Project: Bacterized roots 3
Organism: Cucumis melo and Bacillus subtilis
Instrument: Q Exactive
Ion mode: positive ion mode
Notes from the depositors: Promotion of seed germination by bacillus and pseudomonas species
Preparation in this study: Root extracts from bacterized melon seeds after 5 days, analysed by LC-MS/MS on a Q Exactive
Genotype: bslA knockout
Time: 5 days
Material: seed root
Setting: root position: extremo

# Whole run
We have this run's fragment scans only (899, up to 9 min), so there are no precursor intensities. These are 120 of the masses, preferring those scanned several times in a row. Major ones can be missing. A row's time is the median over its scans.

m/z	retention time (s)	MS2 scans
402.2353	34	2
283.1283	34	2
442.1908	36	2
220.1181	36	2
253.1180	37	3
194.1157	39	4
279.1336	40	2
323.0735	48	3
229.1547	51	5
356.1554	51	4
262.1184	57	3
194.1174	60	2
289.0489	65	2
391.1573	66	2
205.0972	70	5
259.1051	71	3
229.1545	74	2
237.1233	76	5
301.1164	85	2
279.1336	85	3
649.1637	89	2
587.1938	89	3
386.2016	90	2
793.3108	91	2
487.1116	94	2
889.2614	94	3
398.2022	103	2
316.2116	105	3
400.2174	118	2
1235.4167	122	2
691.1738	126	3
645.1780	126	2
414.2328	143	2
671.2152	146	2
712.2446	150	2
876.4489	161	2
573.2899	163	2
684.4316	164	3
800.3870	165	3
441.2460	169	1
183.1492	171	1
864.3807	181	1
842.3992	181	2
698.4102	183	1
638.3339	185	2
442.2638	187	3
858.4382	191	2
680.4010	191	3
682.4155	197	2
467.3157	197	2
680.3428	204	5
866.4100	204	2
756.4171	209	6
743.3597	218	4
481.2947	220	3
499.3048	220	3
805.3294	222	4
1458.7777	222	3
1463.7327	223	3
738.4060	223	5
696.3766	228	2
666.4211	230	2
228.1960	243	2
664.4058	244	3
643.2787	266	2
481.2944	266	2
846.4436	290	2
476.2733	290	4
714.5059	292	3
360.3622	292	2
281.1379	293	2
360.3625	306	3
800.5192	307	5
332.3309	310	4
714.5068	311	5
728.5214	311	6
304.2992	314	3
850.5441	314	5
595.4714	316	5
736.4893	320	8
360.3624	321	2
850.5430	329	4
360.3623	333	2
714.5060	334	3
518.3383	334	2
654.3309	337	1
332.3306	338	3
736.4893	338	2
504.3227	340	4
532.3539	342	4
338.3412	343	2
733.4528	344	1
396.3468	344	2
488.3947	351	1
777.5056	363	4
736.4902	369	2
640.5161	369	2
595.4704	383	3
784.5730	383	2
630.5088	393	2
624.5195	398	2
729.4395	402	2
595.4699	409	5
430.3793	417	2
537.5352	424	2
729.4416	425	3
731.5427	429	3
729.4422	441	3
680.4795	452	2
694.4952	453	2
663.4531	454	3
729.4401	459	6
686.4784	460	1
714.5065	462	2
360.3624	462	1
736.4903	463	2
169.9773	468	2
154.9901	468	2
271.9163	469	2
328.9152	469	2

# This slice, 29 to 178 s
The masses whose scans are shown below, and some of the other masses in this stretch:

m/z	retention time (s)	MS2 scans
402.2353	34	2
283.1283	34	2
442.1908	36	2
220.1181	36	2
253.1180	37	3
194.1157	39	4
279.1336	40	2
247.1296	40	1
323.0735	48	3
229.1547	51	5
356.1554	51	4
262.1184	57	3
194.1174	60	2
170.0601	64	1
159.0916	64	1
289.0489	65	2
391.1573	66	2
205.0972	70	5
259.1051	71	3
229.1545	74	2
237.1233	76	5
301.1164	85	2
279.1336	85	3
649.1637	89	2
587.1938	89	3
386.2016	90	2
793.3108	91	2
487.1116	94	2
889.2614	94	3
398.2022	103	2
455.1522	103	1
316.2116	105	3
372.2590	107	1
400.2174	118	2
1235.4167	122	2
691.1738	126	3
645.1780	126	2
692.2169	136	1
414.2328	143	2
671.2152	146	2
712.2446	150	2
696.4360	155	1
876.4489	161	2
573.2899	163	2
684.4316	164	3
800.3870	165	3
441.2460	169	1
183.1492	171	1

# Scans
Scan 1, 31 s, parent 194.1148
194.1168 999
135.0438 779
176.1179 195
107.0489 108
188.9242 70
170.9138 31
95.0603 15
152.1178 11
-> Ion formula probably C11H16NO2+. Estimated probability 0.89.
Peaks: 107.0489 C7H7O+; 135.0438 C8H7O2+; 194.1168 precursor

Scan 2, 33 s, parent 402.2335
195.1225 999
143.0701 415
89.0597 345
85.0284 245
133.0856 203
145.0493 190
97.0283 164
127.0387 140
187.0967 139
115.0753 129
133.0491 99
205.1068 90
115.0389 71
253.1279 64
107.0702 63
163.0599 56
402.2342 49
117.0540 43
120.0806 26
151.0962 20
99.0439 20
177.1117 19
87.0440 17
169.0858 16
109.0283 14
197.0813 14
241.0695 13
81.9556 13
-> Small ions: 143.0701 C7H11O3+, 133.0856 C6H13O3+, 127.0387 C6H7O3+, 115.0753 C6H11O2+, 115.0389 C5H7O3+, 107.0702 C4H11O3+, 97.0283 C5H5O2+, 89.0597 C4H9O2+, 85.0284 C4H5O2+. Often a marker: 133.0856 (polyethylene glycol unit), 89.0597 (polyethylene glycol unit); isomers are possible. Candidate ion formulas, none certain: C16H36NO10+, score 0.32. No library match.

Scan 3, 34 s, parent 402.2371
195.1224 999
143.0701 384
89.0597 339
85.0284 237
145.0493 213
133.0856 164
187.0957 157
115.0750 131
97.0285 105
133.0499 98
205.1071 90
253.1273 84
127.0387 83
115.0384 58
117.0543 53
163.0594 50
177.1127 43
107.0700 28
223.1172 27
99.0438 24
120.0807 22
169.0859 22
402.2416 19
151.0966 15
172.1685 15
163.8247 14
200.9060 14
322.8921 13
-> Small ions: 143.0701 C7H11O3+, 133.0856 C6H13O3+, 127.0387 C6H7O3+, 117.0543 C5H9O3+, 115.0750 C6H11O2+, 115.0384 C5H7O3+, 97.0285 C5H5O2+, 89.0597 C4H9O2+, 85.0284 C4H5O2+. Often a marker: 133.0856 (polyethylene glycol unit), 89.0597 (polyethylene glycol unit); isomers are possible. Candidate ion formulas, none certain: C18H38NNaO5P+, score 0.25. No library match.

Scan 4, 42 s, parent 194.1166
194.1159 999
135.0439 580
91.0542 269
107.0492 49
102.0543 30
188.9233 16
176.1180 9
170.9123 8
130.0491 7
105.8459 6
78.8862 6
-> Mass differences fit C3H9N to 135.0439. Small ions: 107.0492 C7H7O+, 102.0543 C4H8NO2+, 91.0542 C7H7+. Often a marker: 91.0542 (benzyl or tropylium); isomers are possible. Candidate ion formulas, none certain: C11H16NO2+, score 0.34. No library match.

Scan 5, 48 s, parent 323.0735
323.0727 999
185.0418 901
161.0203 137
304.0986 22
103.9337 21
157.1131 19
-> C13H16NaO8+; most likely C13H16O8 as [M+Na]+. No structure assigned. Estimated probability 0.74.
Structure candidates for C13H16O8 [M+Na]+, most likely first: 0.06 1-(4-Hydroxybenzoyl)glucose, O=C(OC1OC(CO)C(O)C(O)C1O)c1ccc(O)cc1; 0.05 Benzoic acid + 1O, O-Hex, O=C(O)c1ccccc1OC1OC(CO)C(O)C(O)C1O; 0.04 O=C(O)c1cccc(OC2OC(CO)C(O)C(O)C2O)c1; 0.03 glucosyl salicylate, O=C(OC1OC(CO)C(O)C(O)C1O)c1ccccc1O; 0.82 not listed
Peaks: 161.0203 C7H6NaO3+; 185.0418 C6H10NaO5+; 323.0727 precursor

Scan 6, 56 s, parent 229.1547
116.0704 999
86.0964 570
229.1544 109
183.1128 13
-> [M+H]+ of C11H20N2O3; a weak lead is H-Ile-Pro-OH, CCC(C)C(N)C(=O)N1CCCC1C(=O)O or something close to it. Estimated probability 0.53. Likely class: Carboxylic acids and derivatives.
Structure candidates for C11H20N2O3 [M+H]+, most likely first: 0.39 H-Ile-Pro-OH, CCC(C)C(N)C(=O)N1CCCC1C(=O)O; 0.25 Leucylproline, CC(C)CC(N)C(=O)N1CCCC1C(=O)O; 0.36 not listed
Peaks: 86.0964 C5H12N+; 116.0704 C5H10NO2+; 229.1544 precursor

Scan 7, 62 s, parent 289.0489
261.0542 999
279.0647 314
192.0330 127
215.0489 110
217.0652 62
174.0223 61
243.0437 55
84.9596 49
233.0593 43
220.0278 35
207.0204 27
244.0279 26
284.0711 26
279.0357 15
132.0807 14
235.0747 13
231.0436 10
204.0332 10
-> Mass differences fit CO to 261.0542, C2H2O3 to 215.0489. Formula: undetermined. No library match.

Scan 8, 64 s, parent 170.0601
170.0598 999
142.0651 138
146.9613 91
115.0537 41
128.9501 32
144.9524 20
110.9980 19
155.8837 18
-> Tentatively Indoleacrylic acid, O=C(O)C=Cc1c[nH]c2ccccc12 (C11H9NO2, [M+H-H2O]+).

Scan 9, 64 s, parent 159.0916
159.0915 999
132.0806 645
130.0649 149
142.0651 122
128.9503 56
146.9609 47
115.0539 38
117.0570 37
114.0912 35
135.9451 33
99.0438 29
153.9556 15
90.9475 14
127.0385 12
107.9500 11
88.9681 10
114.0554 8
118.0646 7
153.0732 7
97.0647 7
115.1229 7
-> C10H11N2+; most likely C10H10N2 as [M+H]+. No structure assigned. Estimated probability 0.80.
Structure candidates for C10H10N2 [M+H]+, most likely first: 0.15 1,2,3,4-tetrahydropyrrolo[2,3-b]indole, c1ccc2c3c([nH]c2c1)NCC3; 0.85 not listed
Peaks: 115.0539 C9H7+; 130.0649 C9H8N+; 132.0806 C9H10N+; 142.0651 C10H8N+; 159.0915 precursor

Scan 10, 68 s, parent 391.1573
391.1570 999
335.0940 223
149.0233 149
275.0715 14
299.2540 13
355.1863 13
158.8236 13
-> C15H28NaO10+; most likely C15H28O10 as [M+Na]+. No structure assigned. This ion alone may not settle the call. Estimated probability 0.81.
Peaks: 149.0233 C8H5O3+; 335.0940 C11H20NaO10+; 391.1570 precursor

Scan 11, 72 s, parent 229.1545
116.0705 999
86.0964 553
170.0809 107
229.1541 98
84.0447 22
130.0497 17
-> [M+H]+ of C11H20N2O3; a weak lead is H-Ile-Pro-OH, CCC(C)C(N)C(=O)N1CCCC1C(=O)O or something close to it. Estimated probability 0.51. Likely class: Carboxylic acids and derivatives.
Structure candidates for C11H20N2O3 [M+H]+, most likely first: 0.18 H-Ile-Pro-OH, CCC(C)C(N)C(=O)N1CCCC1C(=O)O; 0.14 Leucylproline, CC(C)CC(N)C(=O)N1CCCC1C(=O)O; 0.68 not listed
Peaks: 86.0964 C5H12N+; 116.0705 C5H10NO2+; 170.0809 C8H12NO3+; 229.1541 precursor

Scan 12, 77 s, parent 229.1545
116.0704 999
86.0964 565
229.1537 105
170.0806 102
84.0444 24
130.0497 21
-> [M+H]+ of C11H20N2O3; a weak lead is H-Ile-Pro-OH, CCC(C)C(N)C(=O)N1CCCC1C(=O)O or something close to it. Estimated probability 0.51. Likely class: Carboxylic acids and derivatives.
Structure candidates for C11H20N2O3 [M+H]+, most likely first: 0.18 H-Ile-Pro-OH, CCC(C)C(N)C(=O)N1CCCC1C(=O)O; 0.14 Leucylproline, CC(C)CC(N)C(=O)N1CCCC1C(=O)O; 0.68 not listed
Peaks: 86.0964 C5H12N+; 116.0704 C5H10NO2+; 170.0806 C8H12NO3+; 229.1537 precursor

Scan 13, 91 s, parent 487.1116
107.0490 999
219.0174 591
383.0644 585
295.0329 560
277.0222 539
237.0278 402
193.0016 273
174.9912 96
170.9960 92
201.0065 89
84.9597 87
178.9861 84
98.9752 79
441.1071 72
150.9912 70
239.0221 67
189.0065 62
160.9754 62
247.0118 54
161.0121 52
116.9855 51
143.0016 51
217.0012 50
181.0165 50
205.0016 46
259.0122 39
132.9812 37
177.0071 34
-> Small ions: 107.0490 C7H7O+. Candidate ion formulas, none certain: C18H23N4O10S+, score 0.15. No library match.

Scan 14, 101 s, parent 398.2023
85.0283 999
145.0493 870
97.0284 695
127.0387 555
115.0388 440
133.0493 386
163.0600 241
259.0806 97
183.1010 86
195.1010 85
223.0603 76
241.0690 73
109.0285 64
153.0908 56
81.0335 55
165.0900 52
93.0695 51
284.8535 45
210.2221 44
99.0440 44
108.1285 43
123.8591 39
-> [M+NH4]+ of C16H28O10; a weak lead is C=C(C)CCOC1OC(COC2OCC(O)C(O)C2O)C(O)C(O)C1O or something close to it. Estimated probability 0.52. Likely class: Fatty Acyls.
Structure candidates for C16H28O10 [M+NH4]+, most likely first: 0.08 C=C(C)CCOC1OC(COC2OCC(O)C(O)C2O)C(O)C(O)C1O; 0.05 C=C(C)CCOC1OC(COC2OC(CO)C(O)C2O)C(O)C(O)C1O; 0.05 CCC=CCOC1OC(COC2OCC(O)C(O)C2O)C(O)C(O)C1O; 0.82 not listed
Peaks: 81.0335 C5H5O+; 85.0283 C4H5O2+; 93.0695 C7H9+; 97.0284 C5H5O2+; 99.0440 C5H7O2+; 109.0285 C6H5O2+; 115.0388 C5H7O3+; 127.0387 C6H7O3+; 133.0493 C5H9O4+; 145.0493 C6H9O4+; 153.0908 C9H13O2+; 163.0600 C6H11O5+; 165.0900 C10H13O2+; 183.1010 C10H15O3+; 195.1010 C11H15O3+

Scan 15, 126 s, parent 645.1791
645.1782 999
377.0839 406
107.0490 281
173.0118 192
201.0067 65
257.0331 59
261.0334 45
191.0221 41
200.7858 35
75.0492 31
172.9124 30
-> Ion formula probably C29H34NaO15+. Estimated probability 0.60.
Peaks: 107.0490 C7H7O+; 377.0839 C16H18NaO9+; 645.1782 precursor

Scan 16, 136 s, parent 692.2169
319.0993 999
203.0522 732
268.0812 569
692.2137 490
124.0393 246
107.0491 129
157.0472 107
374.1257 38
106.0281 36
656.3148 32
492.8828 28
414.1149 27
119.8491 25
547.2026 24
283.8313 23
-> Small ions: 124.0393 C6H6NO2+, 107.0491 C7H7O+. Formula: undetermined. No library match.

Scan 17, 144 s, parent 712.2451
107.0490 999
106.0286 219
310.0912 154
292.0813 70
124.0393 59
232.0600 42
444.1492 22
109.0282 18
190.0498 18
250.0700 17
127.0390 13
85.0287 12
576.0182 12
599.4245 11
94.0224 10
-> Ion formula probably C30H43NNaO17+. This ion alone may not settle the call. Estimated probability 0.59.
Peaks: 106.0286 C6H4NO+; 107.0490 C7H7O+; 124.0393 C6H6NO2+; 232.0600 C12H10NO4+; 292.0813 C14H14NO6+; 310.0912 C14H16NO7+

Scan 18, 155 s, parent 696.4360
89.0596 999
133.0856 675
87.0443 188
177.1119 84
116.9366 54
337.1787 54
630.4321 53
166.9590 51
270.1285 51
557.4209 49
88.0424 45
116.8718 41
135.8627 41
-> [M+NH4]+ of C30H62O16, probably HO-PEG15-OH, OCCOCCOCCOCCOCCOCCOCCOCCOCCOCCOCCOCCOCCOCCOCCO. Estimated probability 0.87. Likely class: Organooxygen compounds.
Structure candidates for C30H62O16 [M+NH4]+, most likely first: 0.87 HO-PEG15-OH, OCCOCCOCCOCCOCCOCCOCCOCCOCCOCCOCCOCCOCCOCCOCCO; 0.13 not listed
Peaks: 87.0443 C4H7O2+; 89.0596 C4H9O2+ from *CCOCCO; 133.0856 C6H13O3+ from *CCOCCOCCO; 177.1119 C8H17O4+ from *CCOCCOCCOCCO; 270.1285 C20H16N+; 337.1787 C22H25O3+

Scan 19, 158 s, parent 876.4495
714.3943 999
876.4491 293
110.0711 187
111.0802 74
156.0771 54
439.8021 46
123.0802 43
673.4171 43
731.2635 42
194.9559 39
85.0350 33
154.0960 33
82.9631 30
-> Mass differences fit C6H10O5 to 714.3943. Small ions: 111.0802 C7H11O+, 110.0711 C5H8N3+. Often a marker: 110.0711 (histidine immonium); isomers are possible. Formula: undetermined. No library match.

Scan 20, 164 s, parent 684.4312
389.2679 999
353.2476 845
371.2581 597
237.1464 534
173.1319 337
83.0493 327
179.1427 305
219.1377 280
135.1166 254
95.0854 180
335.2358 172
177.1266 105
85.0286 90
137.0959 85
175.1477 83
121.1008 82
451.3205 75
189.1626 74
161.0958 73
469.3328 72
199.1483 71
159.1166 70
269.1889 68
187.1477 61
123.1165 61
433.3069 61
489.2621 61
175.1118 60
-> C36H62NO11+; most likely C36H58O11 as [M+NH4]+. No structure assigned. Estimated probability 0.86.
Peaks: 83.0493 C5H7O+; 85.0286 C4H5O2+; 95.0854 C7H11+; 121.1008 C9H13+; 123.1165 C9H15+; 135.1166 C10H15+; 137.0959 C9H13O+; 159.1166 C12H15+; 161.0958 C11H13O+; 173.1319 C13H17+; 175.1118 C12H15O+; 175.1477 C13H19+; 177.1266 C12H17O+; 179.1427 C12H19O+; 187.1477 C14H19+; 199.1483 C15H19+; 219.1377 C14H19O2+; 269.1889 C19H25O+; 335.2358 C24H31O+; 353.2476 C24H33O2+; 371.2581 C24H35O3+; 389.2679 C24H37O4+

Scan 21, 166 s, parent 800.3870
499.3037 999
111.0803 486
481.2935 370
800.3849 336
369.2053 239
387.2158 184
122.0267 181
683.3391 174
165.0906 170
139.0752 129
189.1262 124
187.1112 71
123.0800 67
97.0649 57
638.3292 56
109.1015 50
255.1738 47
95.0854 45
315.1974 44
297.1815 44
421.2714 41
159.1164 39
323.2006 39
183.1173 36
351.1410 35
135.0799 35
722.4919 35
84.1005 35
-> C39H62NO14S+; most likely C39H61NO14S as [M+H]+. No structure assigned. Estimated probability 0.74.
Structure candidates for C39H61NO14S [M+H]+, most likely first: 0.14 CC1(C)C(=O)C(OC2OC(CO)C(O)C(O)C2O)CC2C1=CCC1C2(C)C(=O)CC2(C)C(C(C)(O)C(=O)CC(SCC(N)C(=O)O)C(C)(C)O)C(O)CC12C (in silico); 0.86 not listed
Peaks: 95.0854 C7H11+; 97.0649 C6H9O+; 109.1015 C8H13+; 111.0803 C7H11O+; 122.0267 C3H8NO2S+; 123.0800 C8H11O+; 139.0752 C8H11O2+; 165.0906 C10H13O2+; 187.1112 C13H15O+; 189.1262 C13H17O+; 255.1738 C18H23O+; 315.1974 C17H31O3S+; 369.2053 C23H29O4+; 387.2158 C23H31O5+; 481.2935 C30H41O5+; 499.3037 C30H43O6+; 683.3391 C38H51O11+; 800.3849 precursor

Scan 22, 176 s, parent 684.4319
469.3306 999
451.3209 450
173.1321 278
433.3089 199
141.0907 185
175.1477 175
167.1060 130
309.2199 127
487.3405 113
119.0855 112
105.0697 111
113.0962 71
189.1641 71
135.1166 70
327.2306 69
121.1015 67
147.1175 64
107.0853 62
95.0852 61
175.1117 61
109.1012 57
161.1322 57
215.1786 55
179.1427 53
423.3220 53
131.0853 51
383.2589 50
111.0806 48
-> C36H62NO11+; most likely C36H58O11 as [M+NH4]+. No structure assigned. Much of the strong signal is not assigned to this ion.

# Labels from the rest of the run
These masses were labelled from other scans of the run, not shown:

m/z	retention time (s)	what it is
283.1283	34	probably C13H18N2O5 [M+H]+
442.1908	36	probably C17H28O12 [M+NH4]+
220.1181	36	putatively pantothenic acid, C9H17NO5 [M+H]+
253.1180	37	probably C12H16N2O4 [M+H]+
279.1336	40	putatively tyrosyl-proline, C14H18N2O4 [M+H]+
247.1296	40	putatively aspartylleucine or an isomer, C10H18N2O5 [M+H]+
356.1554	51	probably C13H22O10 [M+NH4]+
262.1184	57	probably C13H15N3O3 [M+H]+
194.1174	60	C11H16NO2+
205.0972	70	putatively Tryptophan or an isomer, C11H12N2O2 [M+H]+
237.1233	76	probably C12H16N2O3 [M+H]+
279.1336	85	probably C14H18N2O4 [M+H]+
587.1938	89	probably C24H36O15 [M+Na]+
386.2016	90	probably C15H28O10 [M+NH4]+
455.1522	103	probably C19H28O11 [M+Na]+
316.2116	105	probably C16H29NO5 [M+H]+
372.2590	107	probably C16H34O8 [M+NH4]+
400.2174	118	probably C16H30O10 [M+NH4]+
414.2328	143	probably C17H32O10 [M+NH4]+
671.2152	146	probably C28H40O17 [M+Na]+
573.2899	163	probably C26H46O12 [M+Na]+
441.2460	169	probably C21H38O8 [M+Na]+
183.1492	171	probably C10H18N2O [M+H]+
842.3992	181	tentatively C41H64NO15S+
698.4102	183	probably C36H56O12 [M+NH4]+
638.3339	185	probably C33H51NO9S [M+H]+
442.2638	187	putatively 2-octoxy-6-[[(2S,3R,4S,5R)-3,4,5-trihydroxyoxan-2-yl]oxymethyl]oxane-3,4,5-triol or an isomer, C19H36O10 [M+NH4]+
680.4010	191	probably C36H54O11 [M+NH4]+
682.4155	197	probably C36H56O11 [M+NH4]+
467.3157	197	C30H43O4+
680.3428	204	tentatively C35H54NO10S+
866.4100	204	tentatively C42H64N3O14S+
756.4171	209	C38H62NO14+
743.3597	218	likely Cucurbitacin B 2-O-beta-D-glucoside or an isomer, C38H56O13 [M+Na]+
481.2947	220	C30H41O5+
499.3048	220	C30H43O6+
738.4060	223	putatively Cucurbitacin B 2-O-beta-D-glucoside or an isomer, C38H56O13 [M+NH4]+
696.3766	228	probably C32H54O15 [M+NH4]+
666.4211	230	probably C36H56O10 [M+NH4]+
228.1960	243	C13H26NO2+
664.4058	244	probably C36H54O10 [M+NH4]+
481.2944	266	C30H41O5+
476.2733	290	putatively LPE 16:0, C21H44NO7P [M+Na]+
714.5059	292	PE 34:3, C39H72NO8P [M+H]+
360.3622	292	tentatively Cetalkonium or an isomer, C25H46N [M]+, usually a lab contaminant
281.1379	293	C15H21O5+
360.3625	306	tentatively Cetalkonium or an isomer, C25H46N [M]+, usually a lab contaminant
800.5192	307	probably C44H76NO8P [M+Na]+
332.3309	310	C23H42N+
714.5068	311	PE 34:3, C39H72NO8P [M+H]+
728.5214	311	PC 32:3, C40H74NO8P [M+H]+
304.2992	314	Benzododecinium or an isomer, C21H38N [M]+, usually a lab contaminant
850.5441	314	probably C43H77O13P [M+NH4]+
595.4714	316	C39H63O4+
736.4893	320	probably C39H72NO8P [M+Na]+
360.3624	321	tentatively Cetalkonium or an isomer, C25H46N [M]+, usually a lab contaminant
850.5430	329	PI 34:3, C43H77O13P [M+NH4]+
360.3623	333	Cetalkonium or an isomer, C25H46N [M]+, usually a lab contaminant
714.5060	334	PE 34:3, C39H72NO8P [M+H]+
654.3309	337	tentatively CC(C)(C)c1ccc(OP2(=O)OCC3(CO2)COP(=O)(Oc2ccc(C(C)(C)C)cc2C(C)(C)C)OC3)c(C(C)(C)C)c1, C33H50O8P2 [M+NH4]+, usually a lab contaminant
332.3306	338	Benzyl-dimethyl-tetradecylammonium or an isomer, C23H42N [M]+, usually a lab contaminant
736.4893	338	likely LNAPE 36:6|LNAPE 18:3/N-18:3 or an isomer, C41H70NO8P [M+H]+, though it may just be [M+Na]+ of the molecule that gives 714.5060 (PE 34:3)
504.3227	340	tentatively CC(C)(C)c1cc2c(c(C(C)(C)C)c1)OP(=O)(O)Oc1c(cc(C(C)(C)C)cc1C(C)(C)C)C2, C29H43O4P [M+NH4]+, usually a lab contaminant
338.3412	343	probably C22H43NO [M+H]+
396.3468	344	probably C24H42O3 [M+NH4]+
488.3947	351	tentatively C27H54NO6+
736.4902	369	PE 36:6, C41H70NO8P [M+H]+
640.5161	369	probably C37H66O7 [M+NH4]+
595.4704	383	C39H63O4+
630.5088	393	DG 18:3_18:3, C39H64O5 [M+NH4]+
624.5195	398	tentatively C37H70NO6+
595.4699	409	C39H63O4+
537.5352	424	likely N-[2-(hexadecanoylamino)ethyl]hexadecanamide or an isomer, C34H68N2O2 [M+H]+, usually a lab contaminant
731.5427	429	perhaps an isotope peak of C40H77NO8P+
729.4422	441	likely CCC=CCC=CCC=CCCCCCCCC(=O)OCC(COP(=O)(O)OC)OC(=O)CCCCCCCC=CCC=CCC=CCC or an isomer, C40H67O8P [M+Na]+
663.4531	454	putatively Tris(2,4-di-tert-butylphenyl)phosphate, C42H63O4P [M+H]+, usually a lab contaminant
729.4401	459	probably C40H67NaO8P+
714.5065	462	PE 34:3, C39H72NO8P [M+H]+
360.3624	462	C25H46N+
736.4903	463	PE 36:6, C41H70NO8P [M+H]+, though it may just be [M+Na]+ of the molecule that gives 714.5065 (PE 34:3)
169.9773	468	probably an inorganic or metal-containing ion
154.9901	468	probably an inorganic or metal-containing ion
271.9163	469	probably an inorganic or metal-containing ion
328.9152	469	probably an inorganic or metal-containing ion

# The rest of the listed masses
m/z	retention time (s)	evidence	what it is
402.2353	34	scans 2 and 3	unassigned
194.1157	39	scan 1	tentatively C11H16NO2+
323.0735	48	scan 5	probably C13H16O8 [M+Na]+
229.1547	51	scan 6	tentatively H-Ile-Pro-OH or an isomer, C11H20N2O3 [M+H]+
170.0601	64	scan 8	tentatively Indoleacrylic acid, C11H9NO2 [M+H-H2O]+
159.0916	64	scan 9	probably C10H10N2 [M+H]+
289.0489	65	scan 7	unassigned
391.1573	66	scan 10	probably C15H28O10 [M+Na]+
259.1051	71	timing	probably [M+Na]+ of the molecule that gives 237.1233 (C12H16N2O3)
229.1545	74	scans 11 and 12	tentatively H-Ile-Pro-OH or an isomer, C11H20N2O3 [M+H]+
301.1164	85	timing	probably [M+Na]+ of the molecule that gives 279.1336 (C14H18N2O4)
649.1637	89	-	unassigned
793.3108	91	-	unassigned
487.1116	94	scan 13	unassigned
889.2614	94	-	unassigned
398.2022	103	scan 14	tentatively C=C(C)CCOC1OC(COC2OCC(O)C(O)C2O)C(O)C(O)C1O or an isomer, C16H28O10 [M+NH4]+
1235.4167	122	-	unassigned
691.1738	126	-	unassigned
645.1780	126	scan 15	tentatively C29H34NaO15+
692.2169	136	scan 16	unassigned
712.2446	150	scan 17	tentatively C30H43NNaO17+
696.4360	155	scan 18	likely HO-PEG15-OH, C30H62O16 [M+NH4]+, usually a lab contaminant
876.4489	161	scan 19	unassigned
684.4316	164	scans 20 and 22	probably C36H58O11 [M+NH4]+
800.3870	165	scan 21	probably C39H61NO14S [M+H]+
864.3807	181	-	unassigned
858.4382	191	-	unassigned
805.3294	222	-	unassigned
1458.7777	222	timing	probably [2M+NH4]+ of the molecule that gives 738.4060 (putatively Cucurbitacin B 2-O-beta-D-glucoside or an isomer)
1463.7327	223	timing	probably [2M+Na]+ of the molecule that gives 738.4060 (putatively Cucurbitacin B 2-O-beta-D-glucoside or an isomer)
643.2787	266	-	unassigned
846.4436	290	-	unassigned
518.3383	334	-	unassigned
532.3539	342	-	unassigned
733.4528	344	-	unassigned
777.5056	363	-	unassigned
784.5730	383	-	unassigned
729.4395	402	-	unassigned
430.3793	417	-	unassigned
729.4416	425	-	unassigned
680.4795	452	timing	probably [M+NH4]+ of the molecule that gives 663.4531 (putatively Tris(2,4-di-tert-butylphenyl)phosphate), usually a lab contaminant
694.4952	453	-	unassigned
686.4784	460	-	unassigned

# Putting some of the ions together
- At 76 s, 2 masses probably come from one molecule, C12H16N2O3: 237.1233 [M+H]+ and 259.1051 [M+Na]+.
- At 85 s, 2 masses probably come from one molecule, C14H18N2O4: 279.1336 [M+H]+ and 301.1164 [M+Na]+.
- At 223 s, 3 masses probably come from one molecule, putatively Cucurbitacin B 2-O-beta-D-glucoside or an isomer (C38H56O13): 738.4060 [M+NH4]+, 1463.7327 [2M+Na]+ and 1458.7777 [2M+NH4]+.
- At 454 s, 2 masses probably come from one molecule, putatively Tris(2,4-di-tert-butylphenyl)phosphate (C42H63O4P), usually a lab contaminant: 663.4531 [M+H]+ and 680.4795 [M+NH4]+.